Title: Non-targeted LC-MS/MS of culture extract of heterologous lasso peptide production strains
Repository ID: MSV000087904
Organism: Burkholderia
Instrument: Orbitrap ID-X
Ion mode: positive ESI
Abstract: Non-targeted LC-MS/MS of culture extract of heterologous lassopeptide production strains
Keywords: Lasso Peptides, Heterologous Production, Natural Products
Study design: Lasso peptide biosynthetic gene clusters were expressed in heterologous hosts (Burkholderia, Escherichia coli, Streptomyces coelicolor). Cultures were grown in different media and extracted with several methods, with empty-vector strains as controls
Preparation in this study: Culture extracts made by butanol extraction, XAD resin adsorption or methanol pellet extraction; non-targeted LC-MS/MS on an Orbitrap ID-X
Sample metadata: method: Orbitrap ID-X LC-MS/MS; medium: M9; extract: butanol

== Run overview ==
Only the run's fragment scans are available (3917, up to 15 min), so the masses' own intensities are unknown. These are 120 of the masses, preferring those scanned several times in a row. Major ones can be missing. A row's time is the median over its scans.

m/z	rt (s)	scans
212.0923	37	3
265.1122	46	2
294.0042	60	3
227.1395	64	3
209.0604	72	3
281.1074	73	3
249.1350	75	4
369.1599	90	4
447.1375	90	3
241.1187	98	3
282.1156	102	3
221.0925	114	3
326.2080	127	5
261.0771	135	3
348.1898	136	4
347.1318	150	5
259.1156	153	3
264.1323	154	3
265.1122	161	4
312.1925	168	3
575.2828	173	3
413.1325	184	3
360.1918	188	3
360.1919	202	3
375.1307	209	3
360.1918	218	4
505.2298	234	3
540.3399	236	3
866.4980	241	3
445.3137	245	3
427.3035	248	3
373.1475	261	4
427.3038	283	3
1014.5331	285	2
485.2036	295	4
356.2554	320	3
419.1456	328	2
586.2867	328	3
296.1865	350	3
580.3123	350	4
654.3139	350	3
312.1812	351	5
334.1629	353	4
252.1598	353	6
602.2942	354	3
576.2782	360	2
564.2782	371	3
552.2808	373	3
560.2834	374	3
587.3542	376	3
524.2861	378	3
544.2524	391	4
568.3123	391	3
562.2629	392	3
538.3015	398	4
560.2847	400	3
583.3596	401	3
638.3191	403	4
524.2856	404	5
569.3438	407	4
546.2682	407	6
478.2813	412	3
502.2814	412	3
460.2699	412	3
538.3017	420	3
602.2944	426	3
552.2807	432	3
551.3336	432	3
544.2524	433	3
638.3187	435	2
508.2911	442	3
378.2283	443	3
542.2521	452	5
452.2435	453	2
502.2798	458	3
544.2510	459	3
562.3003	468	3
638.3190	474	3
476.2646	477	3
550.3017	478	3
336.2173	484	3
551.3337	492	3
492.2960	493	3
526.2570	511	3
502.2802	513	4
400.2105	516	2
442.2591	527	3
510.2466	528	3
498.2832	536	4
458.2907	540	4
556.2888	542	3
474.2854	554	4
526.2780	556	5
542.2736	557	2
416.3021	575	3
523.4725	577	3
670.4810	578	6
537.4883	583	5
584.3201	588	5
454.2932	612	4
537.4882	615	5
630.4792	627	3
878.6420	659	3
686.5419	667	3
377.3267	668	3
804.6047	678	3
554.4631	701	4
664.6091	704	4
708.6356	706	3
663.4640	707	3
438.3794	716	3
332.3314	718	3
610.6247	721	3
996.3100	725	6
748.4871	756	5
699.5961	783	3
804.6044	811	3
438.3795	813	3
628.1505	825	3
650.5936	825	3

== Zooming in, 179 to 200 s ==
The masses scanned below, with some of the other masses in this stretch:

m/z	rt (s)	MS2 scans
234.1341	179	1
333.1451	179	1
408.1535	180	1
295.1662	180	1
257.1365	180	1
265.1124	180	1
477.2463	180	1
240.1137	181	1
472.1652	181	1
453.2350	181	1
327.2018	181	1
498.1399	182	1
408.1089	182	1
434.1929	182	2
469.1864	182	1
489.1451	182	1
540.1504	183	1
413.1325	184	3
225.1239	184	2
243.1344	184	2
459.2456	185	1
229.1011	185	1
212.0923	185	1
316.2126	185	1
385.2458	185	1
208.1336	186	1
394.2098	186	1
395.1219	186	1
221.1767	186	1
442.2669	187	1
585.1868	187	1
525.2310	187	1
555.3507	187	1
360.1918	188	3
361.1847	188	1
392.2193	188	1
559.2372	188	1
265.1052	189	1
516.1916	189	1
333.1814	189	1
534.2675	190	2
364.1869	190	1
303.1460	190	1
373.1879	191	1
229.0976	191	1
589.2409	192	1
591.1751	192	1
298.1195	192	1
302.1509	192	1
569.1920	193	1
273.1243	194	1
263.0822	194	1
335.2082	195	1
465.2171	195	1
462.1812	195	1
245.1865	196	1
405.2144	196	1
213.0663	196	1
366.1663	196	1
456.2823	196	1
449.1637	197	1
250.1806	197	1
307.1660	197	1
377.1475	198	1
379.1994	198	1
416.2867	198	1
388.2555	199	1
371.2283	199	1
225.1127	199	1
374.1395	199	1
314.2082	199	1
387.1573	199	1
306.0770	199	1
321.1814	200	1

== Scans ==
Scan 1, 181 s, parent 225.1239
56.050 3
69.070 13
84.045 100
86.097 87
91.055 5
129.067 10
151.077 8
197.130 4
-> The ion is C11H17N2O3+.
Peaks: 69.070 C5H9+ | 84.045 C4H6NO+ | 86.097 C5H12N+ | 91.055 C7H7+ | 129.067 C5H9N2O2+

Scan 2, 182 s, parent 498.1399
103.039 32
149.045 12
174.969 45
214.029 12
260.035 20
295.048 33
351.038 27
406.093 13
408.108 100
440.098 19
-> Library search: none. Formula: undetermined. Low-mass fragments fit 149.045 C5H9O5+, 103.039 C4H7O3+.

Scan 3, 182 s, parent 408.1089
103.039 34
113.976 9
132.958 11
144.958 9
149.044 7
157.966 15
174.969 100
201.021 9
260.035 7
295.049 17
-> Reads as iron adduct ion (FeC15H28O9+).

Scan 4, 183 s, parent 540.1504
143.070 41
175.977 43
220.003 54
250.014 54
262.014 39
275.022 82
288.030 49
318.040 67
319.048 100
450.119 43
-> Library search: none. Formula candidates: C19H30N3O13S+, score 0.15; C22H31NNaO11S+, score 0.14. Low-mass fragments fit 143.070 C7H11O3+.

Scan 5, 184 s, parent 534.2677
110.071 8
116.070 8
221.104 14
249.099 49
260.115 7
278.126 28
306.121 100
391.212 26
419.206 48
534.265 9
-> Ion C24H36N7O7+, likely [M+H]+ of C24H35N7O7; structure open. Likely class: Polypeptides.
Ranked candidates for C24H35N7O7 [M+H]+: CCC(C)C(NC(=O)CNC(=O)C(Cc1cnc[nH]1)NC(=O)C1CCC(=O)N1)C(=O)N1CCCC1C(=O)O (in silico) 7% | CC(C)CC(NC(=O)CNC(=O)C(Cc1cnc[nH]1)NC(=O)C1CCC(=O)N1)C(=O)N1CCCC1C(=O)O (in silico) 3% | other 90%
Peaks: 110.071 C5H8N3+ | 116.070 C5H10NO2+ | 278.126 C12H16N5O3+ | 306.121 C15H18N2O5+• | 534.265 C24H36N7O7+ precursor

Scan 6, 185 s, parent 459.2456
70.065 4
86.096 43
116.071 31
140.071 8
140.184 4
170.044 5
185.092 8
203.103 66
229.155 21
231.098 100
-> The ion is C20H35N4O8+.
Peaks: 70.065 C4H8N+ | 86.096 C5H12N+ | 116.071 C5H10NO2+ | 140.071 C7H10NO2+ | 170.044 C7H8NO4+ | 185.092 C8H13N2O3+ | 203.103 C8H15N2O4+ | 229.155 C11H21N2O3+ | 231.098 C9H15N2O5+

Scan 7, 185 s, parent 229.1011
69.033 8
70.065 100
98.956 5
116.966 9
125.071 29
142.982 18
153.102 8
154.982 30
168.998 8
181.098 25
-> Ion C10H17N2O2S+, likely [M+H]+ of C10H16N2O2S; structure open.
Ranked candidates for C10H16N2O2S [M+H]+: cyclo(methionylpropyl), CSCCC1NC(=O)C2CCCN2C1=O 31% | other 69%
Peaks: 69.033 C4H5O+ | 70.065 C4H8N+ | 125.071 C6H9N2O+ | 153.102 C8H13N2O+ | 181.098 C9H13N2O2+

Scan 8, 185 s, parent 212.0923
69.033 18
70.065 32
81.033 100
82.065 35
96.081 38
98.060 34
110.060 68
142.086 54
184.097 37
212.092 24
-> The ion is C10H14NO4+.
Peaks: 69.033 C4H5O+ | 70.065 C4H8N+ | 81.033 C5H5O+ | 82.065 C5H8N+ | 96.081 C6H10N+ | 98.060 C5H8NO+ | 110.060 C6H8NO+ | 142.086 C7H12NO2+ | 184.097 C9H14NO3+ | 212.092 C10H14NO4+ precursor

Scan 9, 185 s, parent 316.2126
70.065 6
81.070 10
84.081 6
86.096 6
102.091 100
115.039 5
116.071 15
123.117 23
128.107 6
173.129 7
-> Ion C16H30NO5+, likely [M+H]+ of C16H29NO5; structure open. Likely class: Fatty Acyls.
Ranked candidates for C16H29NO5 [M+H]+: COC(=O)CCC(=O)OCCN1C(C)(C)CC(O)CC1(C)C 10% | CC1(C)CC(OC(=O)CCCC(=O)O)CC(C)(C)N1CCO (in silico) 4% | COC(=O)CCC(=O)OC1CC(C)(C)N(CCO)C(C)(C)C1 (in silico) 4% | other 82%
Peaks: 70.065 C4H8N+ | 81.070 C6H9+ | 84.081 C5H10N+ | 86.096 C5H12N+ | 102.091 C5H12NO+ | 115.039 C5H7O3+ | 116.071 C5H10NO2+ | 123.117 C9H15+ | 128.107 C7H14NO+

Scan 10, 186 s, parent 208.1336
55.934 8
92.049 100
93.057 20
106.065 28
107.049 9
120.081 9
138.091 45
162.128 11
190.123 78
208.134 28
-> The ion is C12H18NO2+.
Peaks: 92.049 C6H6N+ | 93.057 C6H7N+• | 106.065 C7H8N+ | 107.049 C7H7O+ | 120.081 C8H10N+ | 138.091 C8H12NO+ | 162.128 C11H16N+ | 190.123 C12H16NO+ | 208.134 C12H18NO2+ precursor

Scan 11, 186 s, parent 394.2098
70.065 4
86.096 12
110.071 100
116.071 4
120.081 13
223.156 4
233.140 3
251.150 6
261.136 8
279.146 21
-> Ion C18H28N5O5+, likely [M+H]+ of C18H27N5O5; structure open.
Ranked candidates for C18H27N5O5 [M+H]+: CC(C)CC(NC=O)C(=O)NC(Cc1cnc[nH]1)C(=O)N1CCCC1C(=O)O (in silico) 9% | CCC(C)C(NC=O)C(=O)NC(Cc1cnc[nH]1)C(=O)N1CCCC1C(=O)O (in silico) 7% | other 84%
Peaks: 86.096 C5H12N+ | 110.071 C5H8N3+ | 116.071 C5H10NO2+ | 120.081 C8H10N+ | 251.150 C12H19N4O2+

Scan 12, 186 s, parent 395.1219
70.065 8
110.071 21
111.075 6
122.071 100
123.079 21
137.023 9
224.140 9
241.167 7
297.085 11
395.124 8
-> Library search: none. Formula candidates: C17H23N4O3S2+, score 0.11. Low-mass fragments fit 122.071 C6H8N3+, 110.071 C5H8N3+, 70.065 C4H8N+.

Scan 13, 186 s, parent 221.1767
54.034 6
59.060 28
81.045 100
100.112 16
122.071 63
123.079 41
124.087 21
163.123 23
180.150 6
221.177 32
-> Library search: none. Formula candidates: C12H21N4+, score 0.82. If right, neutral C12H20N4, [M+H]+. If C12H21N4+: peaks explained: 180.150 C10H18N3+, 163.123 C10H15N2+, 124.087 C6H10N3+, 122.071 C6H8N3+, 100.112 C6H14N+, 81.045 C4H5N2+, 59.060 C2H7N2+, 54.034 C3H4N+.

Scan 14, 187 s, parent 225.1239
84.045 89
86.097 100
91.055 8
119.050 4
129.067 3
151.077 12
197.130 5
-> The ion is C11H17N2O3+.
Ranked candidates: Pyroglutamylleucine, CC(C)CC(NC(=O)C1CCC(=O)N1)C(=O)O as [M+H-H2O]+ 14% | CC(C)CC1NC(=O)C(CCC(=O)O)NC1=O as [M+H-H2O]+ 13% | CC(C)CC1NC(=O)C2CC(=O)CN2C1=O as [M+H]+ (in silico) 3% | other 70%
Peaks: 84.045 C4H6NO+ | 86.097 C5H12N+ | 91.055 C7H7+

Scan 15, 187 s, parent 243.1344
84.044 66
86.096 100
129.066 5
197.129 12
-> The ion is C11H19N2O4+. Likely class: Carboxylic acids and derivatives.
Peaks: 84.044 C4H6NO+ | 86.096 C5H12N+ | 129.066 C5H9N2O2+ | 197.129 C10H17N2O2+

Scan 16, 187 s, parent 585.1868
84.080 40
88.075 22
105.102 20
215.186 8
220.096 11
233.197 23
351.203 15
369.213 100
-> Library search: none. Formula: undetermined. Low-mass fragments fit 105.102 C4H13N2O+, 88.075 C4H10NO+, 84.080 C5H10N+.

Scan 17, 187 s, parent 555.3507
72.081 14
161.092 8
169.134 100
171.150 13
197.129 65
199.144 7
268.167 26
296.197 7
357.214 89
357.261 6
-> Tentative composition C26H47N6O7+. This ion alone may not settle the call.
Peaks: 72.081 C4H10N+ | 161.092 C6H13N2O3+ | 169.134 C9H17N2O+ | 171.150 C9H19N2O+ | 197.129 C10H17N2O2+ | 199.144 C10H19N2O2+ | 296.197 C15H26N3O3+ | 357.261 C16H33N6O3+

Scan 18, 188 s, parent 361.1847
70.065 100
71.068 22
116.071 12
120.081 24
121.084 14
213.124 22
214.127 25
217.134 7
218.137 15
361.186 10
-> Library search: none. Formula: undetermined. Low-mass fragments fit 120.081 C8H10N+, 116.071 C5H10NO2+, 70.065 C4H8N+.

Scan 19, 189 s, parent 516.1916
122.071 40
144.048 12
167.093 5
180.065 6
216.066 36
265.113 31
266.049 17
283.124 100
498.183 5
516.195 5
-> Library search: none. Formula candidates: C24H30N5O6S+, score 0.23. Low-mass fragments fit 122.071 C6H8N3+.

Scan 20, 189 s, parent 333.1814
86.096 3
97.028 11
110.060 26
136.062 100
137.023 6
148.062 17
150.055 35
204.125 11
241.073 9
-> Tentative composition C18H25N2O4+. This ion alone may not settle the call.

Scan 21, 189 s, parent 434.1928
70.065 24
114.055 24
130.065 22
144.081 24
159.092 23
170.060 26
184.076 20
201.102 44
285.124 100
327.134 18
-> Ion C21H28N3O7+, likely [M+H]+ of C21H27N3O7; structure open.
Ranked candidates for C21H27N3O7 [M+H]+: NC(Cc1cn(C2OC(CO)C(O)C2O)c2ccccc12)C(=O)N1CCCC1C(=O)O (in silico) 16% | other 84%
Peaks: 70.065 C4H8N+ | 114.055 C5H8NO2+ | 130.065 C9H8N+ | 144.081 C10H10N+ | 159.092 C10H11N2+ | 170.060 C11H8NO+ | 184.076 C12H10NO+ | 201.102 C12H13N2O+ | 285.124 C16H17N2O3+ | 327.134 C18H19N2O4+

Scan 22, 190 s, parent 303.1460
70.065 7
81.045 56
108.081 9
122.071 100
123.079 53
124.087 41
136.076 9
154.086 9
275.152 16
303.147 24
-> Tentative composition C15H19N4O3+.
Peaks: 70.065 C4H8N+ | 81.045 C4H5N2+ | 108.081 C7H10N+ | 122.071 C6H8N3+ | 123.079 C6H9N3+• | 124.087 C6H10N3+ | 136.076 C8H10NO+ | 154.086 C8H12NO2+ | 303.147 C15H19N4O3+ precursor

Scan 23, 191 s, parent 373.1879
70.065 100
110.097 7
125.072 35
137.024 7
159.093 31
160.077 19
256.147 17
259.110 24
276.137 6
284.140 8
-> Tentatively CC(NC(=O)C(Cc1c[nH]c2ccccc12)NC(=O)C1CCCN1)C(=O)O or a related isomer (C19H24N4O4, [M+H]+).
Peaks: 70.065 C4H8N+ | 110.097 C7H12N+ | 125.072 C6H9N2O+ | 137.024 C7H5O3+ | 256.147 C17H20O2+• | 259.110 C17H13N3+•

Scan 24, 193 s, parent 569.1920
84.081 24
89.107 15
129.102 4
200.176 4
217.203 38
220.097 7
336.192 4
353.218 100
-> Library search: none. Formula: undetermined. Low-mass fragments fit 89.107 C4H13N2+, 84.081 C5H10N+.

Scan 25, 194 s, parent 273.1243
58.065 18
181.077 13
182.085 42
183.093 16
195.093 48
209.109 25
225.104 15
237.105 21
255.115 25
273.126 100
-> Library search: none. Formula: undetermined. Low-mass fragments fit 58.065 C3H8N+.

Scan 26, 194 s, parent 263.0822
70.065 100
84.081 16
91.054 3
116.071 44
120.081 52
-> Level 4: C16H11N2O2+.

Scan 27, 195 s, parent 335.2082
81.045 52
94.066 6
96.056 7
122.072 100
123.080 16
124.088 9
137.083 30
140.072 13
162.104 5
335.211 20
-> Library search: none. Formula candidates: C17H27N4O3+, score 0.36. Low-mass fragments fit 94.066 C6H8N+, 81.045 C4H5N2+.

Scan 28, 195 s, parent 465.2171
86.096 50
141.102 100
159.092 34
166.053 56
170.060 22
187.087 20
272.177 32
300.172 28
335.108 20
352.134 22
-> Ion C22H33N4O5S+, likely [M+H]+ of C22H32N4O5S; structure open. Likely class: Polypeptides.
Ranked candidates for C22H32N4O5S [M+H]+: CCC(C)C(N)C(=O)NC(Cc1c[nH]c2ccccc12)C(=O)NC(CCS(C)=O)C(=O)O (in silico) 18% | other 82%
Peaks: 86.096 C5H12N+ | 141.102 C7H13N2O+ | 159.092 C10H11N2+ | 166.053 C5H12NO3S+ | 187.087 C11H11N2O+ | 272.177 C18H24O2+• | 335.108 C19H17N3OS+•

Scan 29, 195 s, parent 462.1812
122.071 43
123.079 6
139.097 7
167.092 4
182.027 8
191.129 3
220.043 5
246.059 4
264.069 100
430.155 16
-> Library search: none. Formula candidates: C21H28N5O5S+, score 0.38. Mass differences fit CH4O to 430.155. Low-mass fragments fit 139.097 C6H11N4+, 122.071 C6H8N3+.

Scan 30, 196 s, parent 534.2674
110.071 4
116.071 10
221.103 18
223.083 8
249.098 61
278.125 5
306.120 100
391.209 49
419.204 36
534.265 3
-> Ion C24H36N7O7+, likely [M+H]+ of C24H35N7O7; structure open. Likely class: Polypeptides.
Ranked candidates for C24H35N7O7 [M+H]+: CCC(C)C(NC(=O)CNC(=O)C(Cc1cnc[nH]1)NC(=O)C1CCC(=O)N1)C(=O)N1CCCC1C(=O)O (in silico) 7% | CC(C)CC(NC(=O)CNC(=O)C(Cc1cnc[nH]1)NC(=O)C1CCC(=O)N1)C(=O)N1CCCC1C(=O)O (in silico) 3% | other 90%
Peaks: 116.071 C5H10NO2+ | 221.103 C10H13N4O2+ | 223.083 C9H11N4O3+ | 249.098 C11H13N4O3+ | 278.125 C12H16N5O3+ | 306.120 C13H16N5O4+ | 391.209 C18H27N6O4+ | 419.204 C19H27N6O5+ | 534.265 C24H36N7O7+ precursor

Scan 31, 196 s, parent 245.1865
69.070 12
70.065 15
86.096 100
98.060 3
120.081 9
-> Tentatively H-Leu-Ile-OH, CCC(C)C(NC(=O)C(N)CC(C)C)C(=O)O or a related isomer (C12H24N2O3, [M+H]+). Likely class: Carboxylic acids and derivatives.
Peaks: 69.070 C5H9+ | 70.065 C4H8N+ | 86.096 C5H12N+ | 120.081 C8H10N+

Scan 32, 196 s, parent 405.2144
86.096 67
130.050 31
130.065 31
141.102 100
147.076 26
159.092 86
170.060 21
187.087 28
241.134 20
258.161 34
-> Ion C20H29N4O5+, likely [M+H]+ of C20H28N4O5; structure open. Likely class: Polypeptides.
Ranked candidates for C20H28N4O5 [M+H]+: CC(C)CC(N)C(=O)NC(Cc1c[nH]c2ccccc12)C(=O)NC(CO)C(=O)O 8% | CCC(C)C(N)C(=O)NC(Cc1c[nH]c2ccccc12)C(=O)NC(CO)C(=O)O 4% | other 88%
Peaks: 86.096 C5H12N+ | 130.050 C5H8NO3+ | 130.065 C9H8N+ | 141.102 C7H13N2O+ | 147.076 C5H11N2O3+ | 159.092 C10H11N2+ | 170.060 C11H8NO+ | 187.087 C11H11N2O+ | 241.134 C15H17N2O+ | 258.161 C15H20N3O+

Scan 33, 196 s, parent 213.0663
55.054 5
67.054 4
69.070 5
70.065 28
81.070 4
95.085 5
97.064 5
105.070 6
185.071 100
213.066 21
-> Ion C12H9N2O2+, likely [M+H]+ of C12H8N2O2; structure open.
Peaks: 185.071 C11H9N2O+ | 213.066 C12H9N2O2+ precursor

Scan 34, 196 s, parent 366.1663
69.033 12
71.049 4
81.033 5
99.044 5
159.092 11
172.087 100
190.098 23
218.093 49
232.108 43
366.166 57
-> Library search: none. Formula candidates: C17H24N3O6+, score 0.88. If right, neutral C17H23N3O6, [M+H]+. If C17H24N3O6+: fragment formulas: 232.108 C12H14N3O2+, 218.093 C11H12N3O2+, 190.098 C10H12N3O+, 172.087 C10H10N3+, 159.092 C10H11N2+, 99.044 C5H7O2+, 81.033 C5H5O+, 71.049 C4H7O+, 69.033 C4H5O+.

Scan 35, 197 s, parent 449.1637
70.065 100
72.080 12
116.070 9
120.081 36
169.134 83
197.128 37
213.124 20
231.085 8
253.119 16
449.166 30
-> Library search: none. Formula candidates: C15H25N6O10+, score 0.30. Low-mass fragments fit 169.134 C9H17N2O+, 120.081 C8H10N+, 116.070 C5H10NO2+, 72.080 C4H10N+, 70.065 C4H8N+.

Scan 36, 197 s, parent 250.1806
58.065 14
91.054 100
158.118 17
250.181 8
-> Ion C15H24NO2+, likely [M]+ of C15H24NO2; structure open.
Ranked candidates for C15H24NO2 [M]+: C[N+](C)(CCCCCC(=O)O)Cc1ccccc1 (in silico) 23% | other 77%
Peaks: 58.065 C3H8N+ | 91.054 C7H7+ | 158.118 C8H16NO2+ | 250.181 C15H24NO2+ precursor

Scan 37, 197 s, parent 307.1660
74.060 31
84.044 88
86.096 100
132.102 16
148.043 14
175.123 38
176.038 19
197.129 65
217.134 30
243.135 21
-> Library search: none. Formula candidates: C16H23N2O4+, score 0.54. If right, neutral C16H22N2O4, [M+H]+. If C16H23N2O4+: fragments: 243.135 C11H19N2O4+, 217.134 C13H17N2O+, 197.129 C10H17N2O2+, 175.123 C11H15N2+, 132.102 C6H14NO2+, 86.096 C5H12N+, 84.044 C4H6NO+, 74.060 C3H8NO+. Mass differences fit C5H8O4 to 175.123.

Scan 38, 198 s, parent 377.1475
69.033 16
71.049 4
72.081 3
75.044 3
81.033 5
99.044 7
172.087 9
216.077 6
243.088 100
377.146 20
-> C17H20N4O6, seen as [M+H]+. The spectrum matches Riboflavin, n1c2c(O)nc(=O)nc-2n(CC(O)C(O)C(O)CO)c2cc(C)c(C)cc12 (MSI level 2). Belongs to Organoheterocyclic compounds > Pteridines and derivatives.
Peaks: 69.033 C4H5O+ | 71.049 C4H7O+ | 75.044 C3H7O2+ | 81.033 C5H5O+ | 99.044 C5H7O2+ | 172.087 C10H10N3+ | 216.077 C11H10N3O2+ | 243.088 C12H11N4O2+ (*n1c2nc(=O)nc(O)c-2nc2cc(C)c(C)cc21) | 377.146 C17H21N4O6+ precursor

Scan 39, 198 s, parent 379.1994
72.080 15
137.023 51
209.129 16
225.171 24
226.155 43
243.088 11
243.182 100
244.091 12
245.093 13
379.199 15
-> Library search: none. Formula candidates: C18H27N4O5+, score 0.20. Low-mass fragments fit 72.080 C4H10N+.

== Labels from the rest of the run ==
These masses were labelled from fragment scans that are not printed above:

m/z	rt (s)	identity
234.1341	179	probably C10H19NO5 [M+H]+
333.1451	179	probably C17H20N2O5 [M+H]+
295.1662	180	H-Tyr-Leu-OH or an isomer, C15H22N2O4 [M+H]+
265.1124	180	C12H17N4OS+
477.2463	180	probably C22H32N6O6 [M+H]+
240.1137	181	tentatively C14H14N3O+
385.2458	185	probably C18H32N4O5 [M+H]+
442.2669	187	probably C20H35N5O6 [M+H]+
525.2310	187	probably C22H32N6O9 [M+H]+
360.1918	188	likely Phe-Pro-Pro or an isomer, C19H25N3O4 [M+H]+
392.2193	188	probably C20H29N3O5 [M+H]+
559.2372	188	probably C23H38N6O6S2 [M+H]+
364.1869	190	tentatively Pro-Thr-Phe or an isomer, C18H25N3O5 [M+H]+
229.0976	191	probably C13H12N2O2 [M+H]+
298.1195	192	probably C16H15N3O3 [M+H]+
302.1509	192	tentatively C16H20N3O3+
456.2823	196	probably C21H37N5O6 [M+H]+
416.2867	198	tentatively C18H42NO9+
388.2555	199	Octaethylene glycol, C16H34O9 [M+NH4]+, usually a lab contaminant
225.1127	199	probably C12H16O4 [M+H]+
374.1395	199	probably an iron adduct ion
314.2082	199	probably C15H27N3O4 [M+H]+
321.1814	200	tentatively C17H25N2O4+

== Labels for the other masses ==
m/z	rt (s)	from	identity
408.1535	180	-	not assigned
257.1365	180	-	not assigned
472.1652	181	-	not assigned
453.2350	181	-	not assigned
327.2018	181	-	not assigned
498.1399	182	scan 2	not assigned
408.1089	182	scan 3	probably an iron adduct ion
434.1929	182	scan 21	probably C21H27N3O7 [M+H]+
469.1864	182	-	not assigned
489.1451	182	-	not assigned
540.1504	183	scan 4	not assigned
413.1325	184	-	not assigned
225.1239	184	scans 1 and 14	C11H17N2O3+
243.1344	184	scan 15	C11H19N2O4+
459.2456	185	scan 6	C20H35N4O8+
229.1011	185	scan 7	probably C10H16N2O2S [M+H]+
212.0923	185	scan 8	C10H14NO4+
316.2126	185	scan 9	probably C16H29NO5 [M+H]+
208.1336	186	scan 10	C12H18NO2+
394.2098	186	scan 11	probably C18H27N5O5 [M+H]+
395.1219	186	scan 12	not assigned
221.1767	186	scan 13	not assigned
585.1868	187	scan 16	not assigned
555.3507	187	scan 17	tentatively C26H47N6O7+
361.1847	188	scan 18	not assigned
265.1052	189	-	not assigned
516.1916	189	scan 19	not assigned
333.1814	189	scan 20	tentatively C18H25N2O4+
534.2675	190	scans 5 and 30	probably C24H35N7O7 [M+H]+
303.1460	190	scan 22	tentatively C15H19N4O3+
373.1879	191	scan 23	tentatively CC(NC(=O)C(Cc1c[nH]c2ccccc12)NC(=O)C1CCCN1)C(=O)O or an isomer, C19H24N4O4 [M+H]+
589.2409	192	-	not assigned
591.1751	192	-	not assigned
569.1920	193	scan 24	not assigned
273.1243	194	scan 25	not assigned
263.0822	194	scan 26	C16H11N2O2+
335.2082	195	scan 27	not assigned
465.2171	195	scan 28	probably C22H32N4O5S [M+H]+
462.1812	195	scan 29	not assigned
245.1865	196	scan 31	tentatively H-Leu-Ile-OH or an isomer, C12H24N2O3 [M+H]+
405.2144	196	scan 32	probably C20H28N4O5 [M+H]+
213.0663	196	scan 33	probably C12H8N2O2 [M+H]+
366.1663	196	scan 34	not assigned
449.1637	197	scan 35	not assigned
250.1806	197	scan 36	probably C15H24NO2 [M]+
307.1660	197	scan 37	not assigned
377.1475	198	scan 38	putatively Riboflavin, C17H20N4O6 [M+H]+
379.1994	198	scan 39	not assigned
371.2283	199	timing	probably [M+H]+ of the molecule that gives 388.2555 (Octaethylene glycol), usually a lab contaminant
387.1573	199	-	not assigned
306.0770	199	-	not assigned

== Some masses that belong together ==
- At 199 s, 2 masses probably come from one molecule, Octaethylene glycol (C16H34O9), usually a lab contaminant: 388.2555 [M+NH4]+ and 371.2283 [M+H]+.